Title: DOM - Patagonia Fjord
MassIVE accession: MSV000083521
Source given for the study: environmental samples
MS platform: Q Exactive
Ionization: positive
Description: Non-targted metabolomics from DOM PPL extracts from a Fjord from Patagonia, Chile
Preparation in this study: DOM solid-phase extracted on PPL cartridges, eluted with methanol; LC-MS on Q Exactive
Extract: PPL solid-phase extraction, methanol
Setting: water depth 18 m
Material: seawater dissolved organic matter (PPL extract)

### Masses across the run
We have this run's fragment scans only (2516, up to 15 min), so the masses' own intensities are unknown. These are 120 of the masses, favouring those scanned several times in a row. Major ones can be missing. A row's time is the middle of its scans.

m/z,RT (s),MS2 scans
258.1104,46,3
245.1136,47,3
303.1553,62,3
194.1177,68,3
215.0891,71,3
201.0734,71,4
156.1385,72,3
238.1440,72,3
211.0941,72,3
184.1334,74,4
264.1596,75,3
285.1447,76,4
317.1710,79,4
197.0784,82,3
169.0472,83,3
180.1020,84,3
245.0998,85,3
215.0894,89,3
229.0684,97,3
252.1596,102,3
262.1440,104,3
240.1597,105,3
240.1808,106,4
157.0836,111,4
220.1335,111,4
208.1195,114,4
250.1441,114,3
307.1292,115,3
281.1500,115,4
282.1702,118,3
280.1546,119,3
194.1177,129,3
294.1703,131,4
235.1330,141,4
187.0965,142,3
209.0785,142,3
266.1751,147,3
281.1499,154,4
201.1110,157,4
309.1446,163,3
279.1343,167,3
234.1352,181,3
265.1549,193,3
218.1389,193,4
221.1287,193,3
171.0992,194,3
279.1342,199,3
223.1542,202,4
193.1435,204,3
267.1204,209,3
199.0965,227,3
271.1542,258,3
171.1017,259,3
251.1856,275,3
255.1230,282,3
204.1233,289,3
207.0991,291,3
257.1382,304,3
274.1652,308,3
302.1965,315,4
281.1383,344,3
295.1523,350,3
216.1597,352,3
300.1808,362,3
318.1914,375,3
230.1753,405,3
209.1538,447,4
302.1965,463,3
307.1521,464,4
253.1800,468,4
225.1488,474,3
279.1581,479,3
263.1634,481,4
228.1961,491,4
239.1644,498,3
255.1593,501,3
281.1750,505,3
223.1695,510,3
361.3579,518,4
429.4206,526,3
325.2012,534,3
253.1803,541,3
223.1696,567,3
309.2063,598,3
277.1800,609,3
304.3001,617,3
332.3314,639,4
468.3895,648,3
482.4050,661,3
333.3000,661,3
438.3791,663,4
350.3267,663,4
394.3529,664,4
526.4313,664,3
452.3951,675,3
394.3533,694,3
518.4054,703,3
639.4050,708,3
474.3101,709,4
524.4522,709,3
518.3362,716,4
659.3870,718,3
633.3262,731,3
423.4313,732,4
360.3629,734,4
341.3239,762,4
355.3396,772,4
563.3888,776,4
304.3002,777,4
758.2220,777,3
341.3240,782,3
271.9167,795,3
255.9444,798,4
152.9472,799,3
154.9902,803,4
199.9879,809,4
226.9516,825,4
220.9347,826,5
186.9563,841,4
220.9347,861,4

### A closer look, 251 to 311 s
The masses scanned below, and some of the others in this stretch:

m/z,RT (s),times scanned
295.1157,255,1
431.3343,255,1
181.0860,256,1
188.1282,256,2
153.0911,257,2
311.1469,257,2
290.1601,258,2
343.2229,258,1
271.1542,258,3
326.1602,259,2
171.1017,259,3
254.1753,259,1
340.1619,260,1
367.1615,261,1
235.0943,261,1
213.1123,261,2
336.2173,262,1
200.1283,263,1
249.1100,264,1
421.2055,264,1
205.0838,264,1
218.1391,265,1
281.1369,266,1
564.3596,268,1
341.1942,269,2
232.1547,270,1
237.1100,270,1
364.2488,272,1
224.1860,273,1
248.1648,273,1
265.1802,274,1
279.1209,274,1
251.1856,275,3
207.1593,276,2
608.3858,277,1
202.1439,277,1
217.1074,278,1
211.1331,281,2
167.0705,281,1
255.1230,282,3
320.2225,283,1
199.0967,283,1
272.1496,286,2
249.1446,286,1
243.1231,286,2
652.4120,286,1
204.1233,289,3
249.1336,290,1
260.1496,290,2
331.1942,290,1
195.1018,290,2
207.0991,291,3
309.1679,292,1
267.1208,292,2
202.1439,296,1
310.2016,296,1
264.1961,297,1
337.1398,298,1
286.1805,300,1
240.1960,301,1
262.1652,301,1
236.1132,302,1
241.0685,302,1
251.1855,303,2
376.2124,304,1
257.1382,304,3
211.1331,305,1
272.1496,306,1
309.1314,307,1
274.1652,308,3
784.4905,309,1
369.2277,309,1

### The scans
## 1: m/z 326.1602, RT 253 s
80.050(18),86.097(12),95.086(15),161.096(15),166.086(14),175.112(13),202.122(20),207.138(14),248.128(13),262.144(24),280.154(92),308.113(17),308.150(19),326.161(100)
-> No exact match. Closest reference: 3-Pyrrolidineacetic acid, 2-carboxy-4-[(1Z,3E,5R)-5-carboxy-1-methyl-1,3-hexadien-1-yl]-, (2S,3S,4S)-, CC(=CC=CC(C)C(=O)O)C1CNC(C(=O)O)C1CC(=O)O ([M+H]+ 312.1442), shifted by +14.0157 (+CH2). Formula C16H23NO6, [M+H]+. Most simply one more CH2 (methylated form or homolog), position undetermined. The scaffold is a hypothesis.
Peak formulas, by exact mass: 326.161 C16H24NO6+ (precursor); 308.150 C16H22NO5+; 280.154 C15H22NO4+; 262.144 C15H20NO3+; 248.128 C14H18NO3+; 207.138 C13H19O2+; 202.122 C13H16NO+; 175.112 C12H15O+; 166.086 C9H12NO2+; 161.096 C11H13O+; 95.086 C7H11+; 80.050 C5H6N+

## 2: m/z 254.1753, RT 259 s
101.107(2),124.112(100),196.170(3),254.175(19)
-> Likely formula C14H23NO3 ([M+H]+, ion C14H24NO3+). (p = 0.85).
Peak formulas, by exact mass: 254.175 C14H24NO3+ (precursor); 124.112 C8H14N+

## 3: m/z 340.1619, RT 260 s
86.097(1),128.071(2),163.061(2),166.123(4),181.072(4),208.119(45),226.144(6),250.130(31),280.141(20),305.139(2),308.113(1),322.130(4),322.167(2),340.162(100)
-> Neutral losses: C2H4O2 to 280.141, C5H8O4 to 208.119. Fragments with one fitting formula: 166.123 C10H16NO+.

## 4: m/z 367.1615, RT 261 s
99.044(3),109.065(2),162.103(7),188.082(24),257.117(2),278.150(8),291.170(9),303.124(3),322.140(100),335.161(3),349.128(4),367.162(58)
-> Best ion formula, uncertain: C16H23N4O6+. (p = 0.76).
Peak formulas, by exact mass: 367.162 C16H23N4O6+ (precursor); 322.140 C15H20N3O5+; 278.150 C14H20N3O3+; 188.082 C10H10N3O+; 162.103 C9H12N3+

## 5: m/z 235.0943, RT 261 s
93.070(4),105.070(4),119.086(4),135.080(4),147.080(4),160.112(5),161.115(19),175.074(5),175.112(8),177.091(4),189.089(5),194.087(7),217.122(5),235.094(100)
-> Likely formula C11H16O4 ([M+Na]+, ion C11H16NaO4+). This ion alone may not settle the call. (p = 0.70).
Peak formulas, by exact mass: 235.094 C11H16NaO4+ (precursor); 189.089 C10H14NaO2+; 177.091 C11H13O2+; 175.074 C11H11O2+; 147.080 C10H11O+; 135.080 C9H11O+; 119.086 C9H11+; 105.070 C8H9+; 93.070 C7H9+

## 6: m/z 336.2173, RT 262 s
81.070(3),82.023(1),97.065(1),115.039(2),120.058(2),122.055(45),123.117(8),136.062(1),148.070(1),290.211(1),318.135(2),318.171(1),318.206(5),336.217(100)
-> Neutral losses: H2O to 318.206. Fragments with one fitting formula: 123.117 C9H15+, 81.070 C6H9+.

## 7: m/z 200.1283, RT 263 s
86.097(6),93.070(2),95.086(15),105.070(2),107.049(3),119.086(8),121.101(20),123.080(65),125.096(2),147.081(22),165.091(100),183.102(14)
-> The ion is C10H18NO3+. (p = 1.00).
Peak formulas, by exact mass: 183.102 C10H15O3+; 165.091 C10H13O2+; 147.081 C10H11O+; 119.086 C9H11+; 95.086 C7H11+

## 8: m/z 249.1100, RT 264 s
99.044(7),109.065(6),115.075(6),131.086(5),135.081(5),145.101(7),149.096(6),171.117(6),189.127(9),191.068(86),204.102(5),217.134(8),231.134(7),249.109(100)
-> The ion is C12H18NaO4+. This ion alone may not settle the call. (p = 0.95).
Peak formulas, by exact mass: 249.109 C12H18NaO4+ (precursor); 191.068 C9H12NaO3+; 149.096 C10H13O+; 145.101 C11H13+; 135.081 C9H11O+; 131.086 C10H11+; 115.075 C6H11O2+; 109.065 C7H9O+; 99.044 C5H7O2+

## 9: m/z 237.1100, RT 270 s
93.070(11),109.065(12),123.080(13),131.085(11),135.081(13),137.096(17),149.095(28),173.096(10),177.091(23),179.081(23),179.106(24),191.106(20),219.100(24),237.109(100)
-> The ion is C11H18NaO4+. This ion alone may not settle the call. (p = 0.98).
Peak formulas, by exact mass: 237.109 C11H18NaO4+ (precursor); 219.100 C11H16NaO3+; 179.106 C11H15O2+; 177.091 C11H13O2+; 149.095 C10H13O+; 137.096 C9H13O+; 135.081 C9H11O+; 131.085 C10H11+; 109.065 C7H9O+; 93.070 C7H9+

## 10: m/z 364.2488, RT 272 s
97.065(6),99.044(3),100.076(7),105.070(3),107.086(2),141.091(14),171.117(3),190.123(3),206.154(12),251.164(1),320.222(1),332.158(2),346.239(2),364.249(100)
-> The ion is C21H34NO4+. (p = 0.99).
Peak formulas, by exact mass: 364.249 C21H34NO4+ (precursor); 320.222 C19H30NO3+; 251.164 C15H23O3+; 206.154 C13H20NO+; 190.123 C12H16NO+; 171.117 C13H15+; 141.091 C8H13O2+; 107.086 C8H11+; 105.070 C8H9+; 100.076 C5H10NO+; 99.044 C5H7O2+; 97.065 C6H9O+

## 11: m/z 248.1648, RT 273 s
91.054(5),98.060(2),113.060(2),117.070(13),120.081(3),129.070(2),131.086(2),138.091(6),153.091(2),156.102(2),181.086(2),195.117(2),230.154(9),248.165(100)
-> Likely formula C15H21NO2 ([M+H]+, ion C15H22NO2+). (p = 0.89).
Peak formulas, by exact mass: 248.165 C15H22NO2+ (precursor); 230.154 C15H20NO+; 195.117 C15H15+; 156.102 C8H14NO2+; 153.091 C9H13O2+; 138.091 C8H12NO+; 131.086 C10H11+; 129.070 C10H9+; 120.081 C8H10N+; 117.070 C9H9+; 113.060 C6H9O2+; 98.060 C5H8NO+; 91.054 C7H7+

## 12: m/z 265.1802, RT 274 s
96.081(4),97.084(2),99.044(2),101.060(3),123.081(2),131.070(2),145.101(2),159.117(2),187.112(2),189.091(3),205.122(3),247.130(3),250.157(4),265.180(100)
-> Best ion formula, uncertain: C16H25O3+. (p = 0.84).
Peak formulas, by exact mass: 265.180 C16H25O3+ (precursor); 250.157 C15H22O3+•; 205.122 C13H17O2+; 187.112 C13H15O+; 159.117 C12H15+; 145.101 C11H13+; 131.070 C6H11O3+; 101.060 C5H9O2+; 99.044 C5H7O2+

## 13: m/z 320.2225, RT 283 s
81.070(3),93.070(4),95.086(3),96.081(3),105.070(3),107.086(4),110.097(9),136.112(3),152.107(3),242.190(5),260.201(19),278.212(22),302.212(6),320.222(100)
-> The ion is C19H30NO3+. (p = 1.00).
Peak formulas, by exact mass: 320.222 C19H30NO3+ (precursor); 302.212 C19H28NO2+; 278.212 C17H28NO2+; 260.201 C17H26NO+; 242.190 C17H24N+; 152.107 C9H14NO+; 136.112 C9H14N+; 110.097 C7H12N+; 107.086 C8H11+; 105.070 C8H9+; 96.081 C6H10N+; 95.086 C7H11+; 93.070 C7H9+; 81.070 C6H9+

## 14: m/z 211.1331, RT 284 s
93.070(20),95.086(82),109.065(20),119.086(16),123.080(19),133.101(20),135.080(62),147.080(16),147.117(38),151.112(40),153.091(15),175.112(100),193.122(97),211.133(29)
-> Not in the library, but it fragments like Methyl jasmonate (CCC=CCC1C(=O)CCC1CC(=O)OC) offset by -14.0157 = -CH2. Ion C12H19O3+, neutral C12H18O3. The scaffold is a hypothesis.
Peak formulas, by exact mass: 211.133 C12H19O3+ (precursor); 193.122 C12H17O2+; 175.112 C12H15O+; 151.112 C10H15O+; 147.117 C11H15+; 135.080 C9H11O+; 119.086 C9H11+; 109.065 C7H9O+; 95.086 C7H11+; 93.070 C7H9+

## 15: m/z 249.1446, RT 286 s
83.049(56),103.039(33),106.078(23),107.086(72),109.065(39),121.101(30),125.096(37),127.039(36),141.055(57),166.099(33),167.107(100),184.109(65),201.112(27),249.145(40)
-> Ion C10H21N2O5+; neutral C10H20N2O5, RDBE 2; structure open.
Peak formulas, by exact mass: 249.145 C10H21N2O5+ (precursor); 141.055 C7H9O3+; 127.039 C6H7O3+; 125.096 C8H13O+; 109.065 C7H9O+; 107.086 C8H11+; 106.078 C8H10+•; 103.039 C4H7O3+; 83.049 C5H7O+

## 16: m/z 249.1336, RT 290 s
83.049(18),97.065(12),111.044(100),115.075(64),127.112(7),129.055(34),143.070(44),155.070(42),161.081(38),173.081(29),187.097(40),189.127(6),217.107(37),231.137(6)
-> Likely formula C11H20O6 ([M+H]+, ion C11H21O6+). (p = 0.98).
Peak formulas, by exact mass: 217.107 C10H17O5+; 187.097 C9H15O4+; 173.081 C8H13O4+; 161.081 C7H13O4+; 155.070 C8H11O3+; 143.070 C7H11O3+; 129.055 C6H9O3+; 127.112 C8H15O+; 115.075 C6H11O2+; 111.044 C6H7O2+; 97.065 C6H9O+; 83.049 C5H7O+
Candidates for C11H20O6 [M+H]+, with the chance of each: 6-O-[2-(2-hydroxyethoxy)ethyl] 1-O-methyl hexanedioate, COC(=O)CCCCC(=O)OCCOCCO (in silico), p=0.13; O=C(O)CCCCCC(=O)OCCOCCO (in silico), p=0.04; something else, p=0.83

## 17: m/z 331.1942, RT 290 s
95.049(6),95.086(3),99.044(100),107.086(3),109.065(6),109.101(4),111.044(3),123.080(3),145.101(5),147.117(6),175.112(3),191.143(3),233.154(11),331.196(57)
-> Formula candidates: C17H31O4S+ 0.53. The first would be C17H30O4S as [M+H]+. If C17H31O4S+: peaks explained: 233.154 C15H21O2+, 147.117 C11H15+, 145.101 C11H13+, 109.065 C7H9O+, 99.044 C5H7O2+, 95.049 C6H7O+.

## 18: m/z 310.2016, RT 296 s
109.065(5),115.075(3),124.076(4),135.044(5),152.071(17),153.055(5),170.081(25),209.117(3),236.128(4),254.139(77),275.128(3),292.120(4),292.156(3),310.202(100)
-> Likely formula C17H27NO4 ([M+H]+, ion C17H28NO4+). (p = 0.78).
Peak formulas, by exact mass: 310.202 C17H28NO4+ (precursor); 254.139 C13H20NO4+; 236.128 C13H18NO3+; 170.081 C8H12NO3+; 153.055 C8H9O3+; 152.071 C8H10NO2+; 135.044 C8H7O2+; 124.076 C7H10NO+; 109.065 C7H9O+

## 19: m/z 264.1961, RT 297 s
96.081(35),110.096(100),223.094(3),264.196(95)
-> The ion is C16H26NO2+. (p = 0.99).
Peak formulas, by exact mass: 264.196 C16H26NO2+ (precursor); 110.096 C7H12N+; 96.081 C6H10N+

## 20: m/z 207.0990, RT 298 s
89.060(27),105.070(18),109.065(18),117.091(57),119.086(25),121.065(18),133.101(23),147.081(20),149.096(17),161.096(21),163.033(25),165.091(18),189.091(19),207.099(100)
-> Likely formula C10H16O3 ([M+Na]+, ion C10H16NaO3+). A better scan would help confirm this. (p = 0.72).
Peak formulas, by exact mass: 207.099 C10H16NaO3+ (precursor); 165.091 C10H13O2+; 149.096 C10H13O+; 147.081 C10H11O+; 121.065 C8H9O+; 119.086 C9H11+; 117.091 C6H13O2+; 109.065 C7H9O+; 105.070 C8H9+; 89.060 C4H9O2+

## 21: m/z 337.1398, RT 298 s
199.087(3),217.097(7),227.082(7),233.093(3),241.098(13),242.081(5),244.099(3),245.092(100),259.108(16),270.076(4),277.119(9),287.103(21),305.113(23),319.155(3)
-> The ion is C16H21N2O6+. (p = 0.94).
Peak formulas, by exact mass: 305.113 C15H17N2O5+; 287.103 C15H15N2O4+; 277.119 C14H17N2O4+; 270.076 C15H12NO4+; 259.108 C14H15N2O3+; 245.092 C13H13N2O3+; 242.081 C14H12NO3+; 241.098 C14H13N2O2+; 227.082 C13H11N2O2+; 217.097 C12H13N2O2+

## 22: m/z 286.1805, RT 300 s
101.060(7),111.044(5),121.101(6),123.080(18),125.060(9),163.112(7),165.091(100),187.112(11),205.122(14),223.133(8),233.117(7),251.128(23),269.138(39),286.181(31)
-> The ion is C18H24NO2+. (p = 0.98).
Peak formulas, by exact mass: 286.181 C18H24NO2+ (precursor); 205.122 C13H17O2+; 187.112 C13H15O+; 165.091 C10H13O2+; 163.112 C11H15O+; 125.060 C7H9O2+; 111.044 C6H7O2+; 101.060 C5H9O2+

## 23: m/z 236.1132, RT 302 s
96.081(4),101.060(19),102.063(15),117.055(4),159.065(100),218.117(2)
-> [M+NH4]+ of C9H14O6, probably triacetin, CC(=O)OCC(COC(C)=O)OC(C)=O. (p = 0.73).
Peak formulas, by exact mass: 159.065 C7H11O4+; 101.060 C5H9O2+
Candidates for C9H14O6 [M+NH4]+, with the chance of each: triacetin, CC(=O)OCC(COC(C)=O)OC(C)=O, p=0.73; 1,1-diacetyloxypropan-2-yl acetate, CC(=O)OC(C)C(OC(C)=O)OC(C)=O, p=0.06; something else, p=0.21

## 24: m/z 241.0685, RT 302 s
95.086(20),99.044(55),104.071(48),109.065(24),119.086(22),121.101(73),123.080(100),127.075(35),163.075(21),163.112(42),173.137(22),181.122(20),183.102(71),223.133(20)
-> Elutes with scan 23, and the two masses fit one molecule, C9H14O6, as [M+NH4]+ there and [M+Na]+ here. So this ion is probably C9H14NaO6+.
Peak formulas, by exact mass: 127.075 C7H11O2+; 109.065 C7H9O+; 99.044 C5H7O2+; 95.086 C7H11+
Candidates for C9H14O6 [M+Na]+, with the chance of each: triacetin, CC(=O)OCC(COC(C)=O)OC(C)=O, p=0.19; 1,1-diacetyloxypropan-2-yl acetate, CC(=O)OC(C)C(OC(C)=O)OC(C)=O, p=0.08; something else, p=0.73

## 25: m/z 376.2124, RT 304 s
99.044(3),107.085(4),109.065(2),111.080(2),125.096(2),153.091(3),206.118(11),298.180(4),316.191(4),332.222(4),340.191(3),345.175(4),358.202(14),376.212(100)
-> Likely formula C21H29NO5 ([M+H]+, ion C21H30NO5+). (p = 0.73).
Peak formulas, by exact mass: 376.212 C21H30NO5+ (precursor); 340.191 C21H26NO3+; 332.222 C20H30NO3+; 316.191 C19H26NO3+; 298.180 C19H24NO2+; 206.118 C12H16NO2+; 153.091 C9H13O2+; 125.096 C8H13O+; 111.080 C7H11O+; 109.065 C7H9O+; 107.085 C8H11+; 99.044 C5H7O2+
Candidates for C21H29NO5 [M+H]+, with the chance of each: CCC1C2C(CCCN3C(C4CCC(=O)O4)CCC23)OC12C=C(C)C(=O)O2, p=0.22; something else, p=0.78

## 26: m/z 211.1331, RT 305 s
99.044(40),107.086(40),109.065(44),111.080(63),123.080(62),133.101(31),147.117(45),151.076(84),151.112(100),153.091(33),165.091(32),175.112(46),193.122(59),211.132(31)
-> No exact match. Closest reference: 9-Epiblumenol B, CC1=CC(=O)CC(C)(C)C1(O)CCC(C)O ([M+H-H2O]+ 209.1536), shifted by +1.9793 (+O -CH2). That gives C12H19O3+. The formula is firmer than the structure.
Peak formulas, by exact mass: 211.132 C12H19O3+ (precursor); 193.122 C12H17O2+; 175.112 C12H15O+; 153.091 C9H13O2+; 151.112 C10H15O+; 151.076 C9H11O2+; 147.117 C11H15+; 111.080 C7H11O+; 109.065 C7H9O+; 107.086 C8H11+

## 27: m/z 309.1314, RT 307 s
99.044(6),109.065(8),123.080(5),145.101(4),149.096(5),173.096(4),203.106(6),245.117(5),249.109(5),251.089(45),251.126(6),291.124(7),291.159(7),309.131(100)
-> Likely formula C14H22O6 ([M+Na]+, ion C14H22NaO6+). (p = 0.86).
Peak formulas, by exact mass: 309.131 C14H22NaO6+ (precursor); 251.126 C12H20NaO4+; 251.089 C11H16NaO5+; 249.109 C12H18NaO4+; 203.106 C13H15O2+; 173.096 C12H13O+; 149.096 C10H13O+; 145.101 C11H13+; 109.065 C7H9O+; 99.044 C5H7O2+

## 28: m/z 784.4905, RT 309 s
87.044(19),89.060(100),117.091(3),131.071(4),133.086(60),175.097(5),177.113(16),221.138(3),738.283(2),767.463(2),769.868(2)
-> [M+NH4]+ of C34H70O18, probably HO-PEG17-OH, OCCOCCOCCOCCOCCOCCOCCOCCOCCOCCOCCOCCOCCOCCOCCOCCOCCO. (p = 0.87).
Peak formulas, by exact mass: 177.113 C8H17O4+; 175.097 C8H15O4+; 131.071 C6H11O3+; 89.060 C4H9O2+; 87.044 C4H7O2+
Candidates for C34H70O18 [M+NH4]+, with the chance of each: HO-PEG17-OH, OCCOCCOCCOCCOCCOCCOCCOCCOCCOCCOCCOCCOCCOCCOCCOCCOCCO, p=0.87; something else, p=0.13

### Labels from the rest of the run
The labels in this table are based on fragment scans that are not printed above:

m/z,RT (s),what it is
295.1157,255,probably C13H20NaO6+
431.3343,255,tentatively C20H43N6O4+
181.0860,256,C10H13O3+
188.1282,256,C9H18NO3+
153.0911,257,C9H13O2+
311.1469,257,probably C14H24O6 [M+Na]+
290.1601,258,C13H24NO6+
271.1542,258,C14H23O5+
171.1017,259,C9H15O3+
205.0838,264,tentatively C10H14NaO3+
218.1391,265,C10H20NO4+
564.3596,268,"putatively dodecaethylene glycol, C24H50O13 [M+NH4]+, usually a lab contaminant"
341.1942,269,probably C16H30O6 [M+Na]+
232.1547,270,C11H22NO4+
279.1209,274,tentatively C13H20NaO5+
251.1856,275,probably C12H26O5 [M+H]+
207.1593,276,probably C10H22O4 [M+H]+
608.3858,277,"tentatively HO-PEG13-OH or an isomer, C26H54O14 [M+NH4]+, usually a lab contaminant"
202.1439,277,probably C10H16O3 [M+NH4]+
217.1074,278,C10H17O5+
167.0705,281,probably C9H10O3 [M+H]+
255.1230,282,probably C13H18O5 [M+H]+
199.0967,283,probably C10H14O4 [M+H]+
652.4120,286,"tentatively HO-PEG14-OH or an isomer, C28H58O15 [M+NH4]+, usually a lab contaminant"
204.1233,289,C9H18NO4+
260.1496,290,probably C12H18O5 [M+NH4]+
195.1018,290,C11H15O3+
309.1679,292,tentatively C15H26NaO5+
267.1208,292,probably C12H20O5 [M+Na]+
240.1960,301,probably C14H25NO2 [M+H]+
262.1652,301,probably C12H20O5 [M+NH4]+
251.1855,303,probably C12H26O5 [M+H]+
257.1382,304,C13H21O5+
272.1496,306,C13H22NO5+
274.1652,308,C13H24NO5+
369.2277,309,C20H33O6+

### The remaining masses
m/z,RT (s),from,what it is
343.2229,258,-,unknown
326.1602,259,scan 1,probably C16H23NO6 [M+H]+
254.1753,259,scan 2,probably C14H23NO3 [M+H]+
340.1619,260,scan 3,unknown
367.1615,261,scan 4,tentatively C16H23N4O6+
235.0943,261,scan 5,probably C11H16O4 [M+Na]+
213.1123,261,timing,probably [M+H]+ of the molecule that gives 235.0943 (C11H16O4)
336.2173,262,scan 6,unknown
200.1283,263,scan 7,C10H18NO3+
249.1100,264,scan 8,probably C12H18NaO4+
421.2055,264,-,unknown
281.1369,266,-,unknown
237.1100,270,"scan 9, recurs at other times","probably C11H18NaO4+ (perhaps background, or a peak's tail)"
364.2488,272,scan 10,C21H34NO4+
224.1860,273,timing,probably [M+NH4]+ of the molecule that gives 207.1593 (C10H22O4)
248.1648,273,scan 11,probably C15H21NO2 [M+H]+
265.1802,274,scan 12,tentatively C16H25O3+
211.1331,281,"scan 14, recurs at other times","C12H19O3+ (perhaps background, or a peak's tail)"
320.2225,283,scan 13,C19H30NO3+
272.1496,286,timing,probably [M+NH4]+ of the molecule that gives 255.1230 (C13H18O5)
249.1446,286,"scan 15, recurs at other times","C10H21N2O5+ (perhaps background, or a peak's tail)"
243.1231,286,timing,probably [M+H]+ of the molecule that gives 260.1496 (C12H18O5)
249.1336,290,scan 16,probably C11H20O6 [M+H]+
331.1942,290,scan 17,unknown
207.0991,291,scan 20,probably C10H16O3 [M+Na]+
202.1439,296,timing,probably [M+NH4]+ of the molecule that gives 207.0991 (C10H16O3)
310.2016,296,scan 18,probably C17H27NO4 [M+H]+
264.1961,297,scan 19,C16H26NO2+
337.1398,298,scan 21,C16H21N2O6+
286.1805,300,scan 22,C18H24NO2+
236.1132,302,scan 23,"likely triacetin, C9H14O6 [M+NH4]+"
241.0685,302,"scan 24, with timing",probably [M+Na]+ of the molecule that gives 236.1132 (likely triacetin)
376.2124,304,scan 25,probably C21H29NO5 [M+H]+
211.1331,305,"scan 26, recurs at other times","C12H19O3+ (perhaps background, or a peak's tail)"
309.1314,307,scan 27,probably C14H22O6 [M+Na]+
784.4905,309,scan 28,"likely HO-PEG17-OH, C34H70O18 [M+NH4]+, usually a lab contaminant"

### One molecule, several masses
- At 261 s, 2 masses probably come from one molecule, C11H16O4: 235.0943 [M+Na]+ and 213.1123 [M+H]+.
- At 276 s, 2 masses probably come from one molecule, C10H22O4: 207.1593 [M+H]+ and 224.1860 [M+NH4]+.
- At 282 s, 2 masses probably come from one molecule, C13H18O5: 255.1230 [M+H]+ and 272.1496 [M+NH4]+.
- At 290 s, 2 masses probably come from one molecule, C12H18O5: 260.1496 [M+NH4]+ and 243.1231 [M+H]+.
- At 291 s, 2 masses probably come from one molecule, C10H16O3: 207.0991 [M+Na]+ and 202.1439 [M+NH4]+.
- At 302 s, 2 masses probably come from one molecule, likely triacetin (C9H14O6): 236.1132 [M+NH4]+ and 241.0685 [M+Na]+.